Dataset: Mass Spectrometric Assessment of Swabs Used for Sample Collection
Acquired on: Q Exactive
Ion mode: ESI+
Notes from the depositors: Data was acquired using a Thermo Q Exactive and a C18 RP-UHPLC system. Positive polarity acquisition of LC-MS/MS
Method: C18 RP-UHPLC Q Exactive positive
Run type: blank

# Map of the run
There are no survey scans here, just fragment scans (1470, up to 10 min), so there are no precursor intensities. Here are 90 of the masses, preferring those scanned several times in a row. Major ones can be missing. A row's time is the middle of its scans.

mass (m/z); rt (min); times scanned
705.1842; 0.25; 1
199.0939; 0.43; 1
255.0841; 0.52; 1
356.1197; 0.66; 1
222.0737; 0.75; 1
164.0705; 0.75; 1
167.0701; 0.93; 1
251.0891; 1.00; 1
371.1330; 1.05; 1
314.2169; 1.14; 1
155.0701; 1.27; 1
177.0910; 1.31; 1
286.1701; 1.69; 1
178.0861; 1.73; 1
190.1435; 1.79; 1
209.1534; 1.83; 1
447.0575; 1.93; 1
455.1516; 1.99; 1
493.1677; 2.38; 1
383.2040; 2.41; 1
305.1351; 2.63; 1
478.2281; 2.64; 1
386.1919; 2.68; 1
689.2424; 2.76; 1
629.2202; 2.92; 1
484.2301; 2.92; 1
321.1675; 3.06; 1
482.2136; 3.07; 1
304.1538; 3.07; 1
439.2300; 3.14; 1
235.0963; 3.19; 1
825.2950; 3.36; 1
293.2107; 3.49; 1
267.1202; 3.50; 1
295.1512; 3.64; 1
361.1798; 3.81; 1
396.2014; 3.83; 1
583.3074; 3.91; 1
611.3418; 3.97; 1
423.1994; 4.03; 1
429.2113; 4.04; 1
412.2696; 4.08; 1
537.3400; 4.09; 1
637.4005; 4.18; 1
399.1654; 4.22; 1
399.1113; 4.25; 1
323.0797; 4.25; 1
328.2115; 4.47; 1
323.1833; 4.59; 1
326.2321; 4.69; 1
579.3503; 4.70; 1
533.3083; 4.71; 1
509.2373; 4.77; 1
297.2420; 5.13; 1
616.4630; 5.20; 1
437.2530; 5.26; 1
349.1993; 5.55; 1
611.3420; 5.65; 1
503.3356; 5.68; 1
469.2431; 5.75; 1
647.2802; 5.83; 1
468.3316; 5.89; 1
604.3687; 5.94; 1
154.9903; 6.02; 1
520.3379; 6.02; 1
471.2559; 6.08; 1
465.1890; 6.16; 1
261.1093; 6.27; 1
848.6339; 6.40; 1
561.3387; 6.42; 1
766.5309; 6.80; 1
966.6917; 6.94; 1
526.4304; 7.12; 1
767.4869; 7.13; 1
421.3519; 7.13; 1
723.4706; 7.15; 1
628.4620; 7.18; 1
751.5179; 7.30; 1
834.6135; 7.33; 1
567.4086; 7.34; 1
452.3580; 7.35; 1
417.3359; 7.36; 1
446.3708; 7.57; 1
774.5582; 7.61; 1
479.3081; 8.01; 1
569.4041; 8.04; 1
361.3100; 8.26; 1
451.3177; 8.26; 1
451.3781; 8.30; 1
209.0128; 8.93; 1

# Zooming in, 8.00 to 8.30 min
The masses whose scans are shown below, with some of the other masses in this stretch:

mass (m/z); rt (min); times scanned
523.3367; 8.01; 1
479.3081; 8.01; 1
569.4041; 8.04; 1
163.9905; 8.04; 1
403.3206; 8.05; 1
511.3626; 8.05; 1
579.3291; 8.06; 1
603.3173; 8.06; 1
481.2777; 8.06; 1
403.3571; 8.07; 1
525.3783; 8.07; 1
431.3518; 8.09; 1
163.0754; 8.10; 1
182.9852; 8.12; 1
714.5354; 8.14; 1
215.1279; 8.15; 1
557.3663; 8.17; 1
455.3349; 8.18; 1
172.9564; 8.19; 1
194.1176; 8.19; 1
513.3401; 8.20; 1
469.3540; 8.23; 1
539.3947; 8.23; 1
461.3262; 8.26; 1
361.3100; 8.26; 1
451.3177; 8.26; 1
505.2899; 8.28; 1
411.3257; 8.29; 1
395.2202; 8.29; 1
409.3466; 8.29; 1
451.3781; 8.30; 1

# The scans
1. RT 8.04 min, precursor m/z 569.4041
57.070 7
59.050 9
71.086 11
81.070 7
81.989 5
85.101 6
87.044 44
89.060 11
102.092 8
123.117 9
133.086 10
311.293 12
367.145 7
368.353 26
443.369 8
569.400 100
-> Fragments with one fitting formula: 133.086 C6H13O3+, 123.117 C9H15+, 102.092 C5H12NO+, 89.060 C4H9O2+, 87.044 C4H7O2+, 85.101 C6H13+, 81.070 C6H9+, 71.086 C5H11+, 59.050 C3H7O+, 57.070 C4H9+.

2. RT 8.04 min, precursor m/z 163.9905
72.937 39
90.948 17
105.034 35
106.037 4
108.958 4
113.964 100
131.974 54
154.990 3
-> Reads as inorganic or metal-containing ion.

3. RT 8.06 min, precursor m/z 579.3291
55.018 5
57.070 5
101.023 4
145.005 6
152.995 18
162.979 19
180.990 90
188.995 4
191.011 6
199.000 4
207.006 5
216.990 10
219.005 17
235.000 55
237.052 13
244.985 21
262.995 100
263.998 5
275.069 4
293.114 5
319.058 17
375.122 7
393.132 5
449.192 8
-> Likely formula C28H51O10P ([M+H]+, ion C28H52O10P+).
Peak assignments:
m/z 449.192 C20H34O9P+
m/z 393.132 C16H26O9P+
m/z 293.114 C12H22O6P+
m/z 262.995 C8H8O8P+
m/z 244.985 C8H6O7P+
m/z 237.052 C8H14O6P+
m/z 235.000 C7H8O7P+
m/z 219.005 C7H8O6P+
m/z 216.990 C7H6O6P+
m/z 207.006 C6H8O6P+
m/z 191.011 C6H8O5P+
m/z 188.995 C6H6O5P+
m/z 180.990 C4H6O6P+
m/z 162.979 C4H4O5P+
m/z 152.995 C3H6O5P+
m/z 145.005 C5H6O3P+
m/z 57.070 C4H9+
m/z 55.018 C3H3O+
Candidates for C28H51O10P [M+H]+, with the chance of each:
CCCCOC(=O)CC(C(=O)OCCCC)P(=O)(OCCCC)C(CC(=O)OCCCC)C(=O)OCCCC (in silico) (0.18)
other (0.82)

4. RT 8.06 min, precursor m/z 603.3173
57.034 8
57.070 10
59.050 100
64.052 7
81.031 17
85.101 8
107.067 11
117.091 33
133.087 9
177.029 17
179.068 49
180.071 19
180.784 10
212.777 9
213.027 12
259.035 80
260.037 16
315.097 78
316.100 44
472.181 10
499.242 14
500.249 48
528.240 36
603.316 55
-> Ion formula probably C28H51NaO10P+. What was isolated is the M+2 isotope of that ion.

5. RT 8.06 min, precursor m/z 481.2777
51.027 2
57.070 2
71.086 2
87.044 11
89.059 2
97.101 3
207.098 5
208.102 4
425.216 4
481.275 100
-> Likely formula C24H42O8 ([M+Na]+, ion C24H42NaO8+). Another ion of the same compound would help confirm this.
Peak assignments:
m/z 481.275 C24H42NaO8+ precursor
m/z 425.216 C20H34NaO8+ (C4H8 lost)
m/z 207.098 C10H16NaO3+
m/z 97.101 C7H13+
m/z 89.059 C4H9O2+
m/z 87.044 C4H7O2+
m/z 71.086 C5H11+
m/z 57.070 C4H9+

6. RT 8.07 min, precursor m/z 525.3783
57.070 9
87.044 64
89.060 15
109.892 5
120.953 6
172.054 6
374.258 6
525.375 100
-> Candidate ion formulas, none certain: C30H53O7+ 0.53. The first would be C30H52O7 as [M+H]+. If C30H53O7+: peaks explained: 87.044 C4H7O2+, 57.070 C4H9+.

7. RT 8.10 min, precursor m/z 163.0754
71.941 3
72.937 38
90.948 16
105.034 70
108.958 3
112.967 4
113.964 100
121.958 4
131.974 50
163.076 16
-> Composition C10H11O2+; not identified further. Much of the strong signal is not assigned to this ion.

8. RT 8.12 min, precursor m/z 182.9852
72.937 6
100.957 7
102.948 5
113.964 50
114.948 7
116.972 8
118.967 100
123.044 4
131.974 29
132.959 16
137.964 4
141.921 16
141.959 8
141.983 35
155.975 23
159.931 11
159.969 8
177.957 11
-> Reads as inorganic or metal-containing ion.

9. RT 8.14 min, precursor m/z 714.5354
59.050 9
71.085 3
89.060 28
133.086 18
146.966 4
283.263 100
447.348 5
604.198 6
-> Likely CCCCCCCCCCCCCCCC(=O)OCCOCCOCCOCCOCCOCCOCCOCCOCCOCCO or a close isomer (C36H72O12, [M+NH4]+). Class: Fatty Acyls.
Peak assignments:
m/z 283.263 C18H35O2+
m/z 133.086 C6H13O3+
m/z 89.060 C4H9O2+
m/z 59.050 C3H7O+

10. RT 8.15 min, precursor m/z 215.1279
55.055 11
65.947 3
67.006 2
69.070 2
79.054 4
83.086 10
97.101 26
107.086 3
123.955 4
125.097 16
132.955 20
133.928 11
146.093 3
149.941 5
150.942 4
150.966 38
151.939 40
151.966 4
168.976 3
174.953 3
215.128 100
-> Ion formula probably C11H19O4+.

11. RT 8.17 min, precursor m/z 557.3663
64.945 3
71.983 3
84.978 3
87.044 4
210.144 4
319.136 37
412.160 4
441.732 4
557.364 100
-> [M+Na]+ of C28H54O9; a weak lead is CCCCCCCCCCCCCCCC(=O)OCCOCCOCCOCCOCCOCC(=O)O or something close to it. A better scan would help confirm this.
Peak assignments:
m/z 557.364 C28H54NaO9+ precursor
m/z 319.136 C12H24NaO8+
m/z 87.044 C4H7O2+

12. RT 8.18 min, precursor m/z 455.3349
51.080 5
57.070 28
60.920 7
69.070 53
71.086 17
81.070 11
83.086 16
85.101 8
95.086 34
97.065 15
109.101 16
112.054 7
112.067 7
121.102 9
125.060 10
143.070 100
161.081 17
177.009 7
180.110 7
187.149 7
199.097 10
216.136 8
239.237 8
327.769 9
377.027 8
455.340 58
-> Candidate ion formulas, none certain: C26H47O6+ 0.25. Fragments with one fitting formula: 161.081 C7H13O4+, 143.070 C7H11O3+, 125.060 C7H9O2+, 121.102 C9H13+, 109.101 C8H13+, 97.065 C6H9O+, 95.086 C7H11+, 85.101 C6H13+, 83.086 C6H11+, 81.070 C6H9+, 71.086 C5H11+, 69.070 C5H9+, 57.070 C4H9+.

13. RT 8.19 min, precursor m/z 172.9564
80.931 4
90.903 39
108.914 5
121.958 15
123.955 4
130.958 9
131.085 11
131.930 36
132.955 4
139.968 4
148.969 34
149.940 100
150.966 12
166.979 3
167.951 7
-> Reads as inorganic or metal-containing ion.

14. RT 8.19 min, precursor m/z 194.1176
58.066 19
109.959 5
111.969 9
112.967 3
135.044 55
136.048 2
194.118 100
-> [M]+ of C11H16NO2; best candidate, uncertain: (4-carboxyphenyl)methyl-trimethylazanium, C[N+](C)(C)Cc1ccc(C(=O)O)cc1.
Peak assignments:
m/z 194.118 C11H16NO2+ precursor
m/z 135.044 C8H7O2+ (C3H9N lost)
m/z 58.066 C3H8N+
Candidates for C11H16NO2 [M]+, with the chance of each:
(4-carboxyphenyl)methyl-trimethylazanium, C[N+](C)(C)Cc1ccc(C(=O)O)cc1 (0.57)
(3-carboxyphenyl)methyl-trimethylazanium, C[N+](C)(C)Cc1cccc(C(=O)O)c1 (0.06)
other (0.37)

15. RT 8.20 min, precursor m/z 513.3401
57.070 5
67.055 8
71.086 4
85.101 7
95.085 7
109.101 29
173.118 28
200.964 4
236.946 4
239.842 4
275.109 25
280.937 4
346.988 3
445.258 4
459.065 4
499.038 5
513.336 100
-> Fragments with one fitting formula: 173.118 C9H17O3+, 109.101 C8H13+, 95.085 C7H11+, 85.101 C6H13+, 71.086 C5H11+, 67.055 C5H7+, 57.070 C4H9+.

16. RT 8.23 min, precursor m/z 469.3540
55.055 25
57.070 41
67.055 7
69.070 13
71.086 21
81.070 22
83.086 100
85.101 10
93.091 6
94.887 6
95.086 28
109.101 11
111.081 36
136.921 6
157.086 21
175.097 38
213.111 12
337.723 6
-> Ion formula probably C27H49O6+.
Peak assignments:
m/z 175.097 C8H15O4+
m/z 157.086 C8H13O3+
m/z 111.081 C7H11O+
m/z 109.101 C8H13+
m/z 95.086 C7H11+
m/z 85.101 C6H13+
m/z 83.086 C6H11+
m/z 81.070 C6H9+
m/z 71.086 C5H11+
m/z 69.070 C5H9+
m/z 67.055 C5H7+
m/z 57.070 C4H9+
m/z 55.055 C4H7+

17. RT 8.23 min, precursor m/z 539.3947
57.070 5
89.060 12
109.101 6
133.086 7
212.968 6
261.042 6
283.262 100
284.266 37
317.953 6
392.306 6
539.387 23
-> Fragments with one fitting formula: 133.086 C6H13O3+, 109.101 C8H13+, 89.060 C4H9O2+, 57.070 C4H9+.

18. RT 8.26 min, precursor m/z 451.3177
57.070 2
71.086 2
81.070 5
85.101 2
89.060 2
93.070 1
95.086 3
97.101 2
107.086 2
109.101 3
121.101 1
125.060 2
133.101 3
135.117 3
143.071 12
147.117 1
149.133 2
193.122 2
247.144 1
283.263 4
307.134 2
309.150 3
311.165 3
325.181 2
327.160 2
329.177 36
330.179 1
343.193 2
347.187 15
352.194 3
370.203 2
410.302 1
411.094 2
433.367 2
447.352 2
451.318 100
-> Fragments with one fitting formula: 149.133 C11H17+, 143.071 C7H11O3+, 135.117 C10H15+, 133.101 C10H13+, 125.060 C7H9O2+, 109.101 C8H13+, 97.101 C7H13+, 95.086 C7H11+, 85.101 C6H13+, 81.070 C6H9+, 71.086 C5H11+, 57.070 C4H9+.

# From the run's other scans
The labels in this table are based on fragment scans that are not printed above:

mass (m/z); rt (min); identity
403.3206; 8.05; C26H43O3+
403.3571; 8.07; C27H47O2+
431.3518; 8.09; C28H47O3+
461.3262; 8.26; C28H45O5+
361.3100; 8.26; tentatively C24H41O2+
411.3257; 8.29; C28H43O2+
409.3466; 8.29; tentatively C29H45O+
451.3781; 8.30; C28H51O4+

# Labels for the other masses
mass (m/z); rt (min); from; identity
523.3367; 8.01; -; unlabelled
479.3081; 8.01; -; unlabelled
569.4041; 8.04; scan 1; unlabelled
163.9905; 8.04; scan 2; probably an inorganic or metal-containing ion
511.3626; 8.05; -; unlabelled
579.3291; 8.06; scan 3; probably C28H51O10P [M+H]+
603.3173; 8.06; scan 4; perhaps an isotope peak of C28H51NaO10P+
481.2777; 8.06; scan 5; probably C24H42O8 [M+Na]+
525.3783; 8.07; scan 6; unlabelled
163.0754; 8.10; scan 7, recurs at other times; probably C10H11O2+ (the spectrum may be mixed) (perhaps background, or a peak's tail)
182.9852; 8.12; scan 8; probably an inorganic or metal-containing ion
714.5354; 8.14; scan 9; likely CCCCCCCCCCCCCCCC(=O)OCCOCCOCCOCCOCCOCCOCCOCCOCCOCCO or an isomer, C36H72O12 [M+NH4]+, usually a lab contaminant
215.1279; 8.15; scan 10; tentatively C11H19O4+
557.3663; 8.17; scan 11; tentatively CCCCCCCCCCCCCCCC(=O)OCCOCCOCCOCCOCCOCC(=O)O or an isomer, C28H54O9 [M+Na]+, usually a lab contaminant
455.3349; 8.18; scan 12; unlabelled
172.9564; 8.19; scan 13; probably an inorganic or metal-containing ion
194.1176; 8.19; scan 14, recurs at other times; tentatively (4-carboxyphenyl)methyl-trimethylazanium, C11H16NO2 [M]+, usually a lab contaminant (perhaps background, or a peak's tail)
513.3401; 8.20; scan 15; unlabelled
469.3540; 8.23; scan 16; tentatively C27H49O6+
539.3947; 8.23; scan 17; unlabelled
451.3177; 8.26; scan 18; unlabelled
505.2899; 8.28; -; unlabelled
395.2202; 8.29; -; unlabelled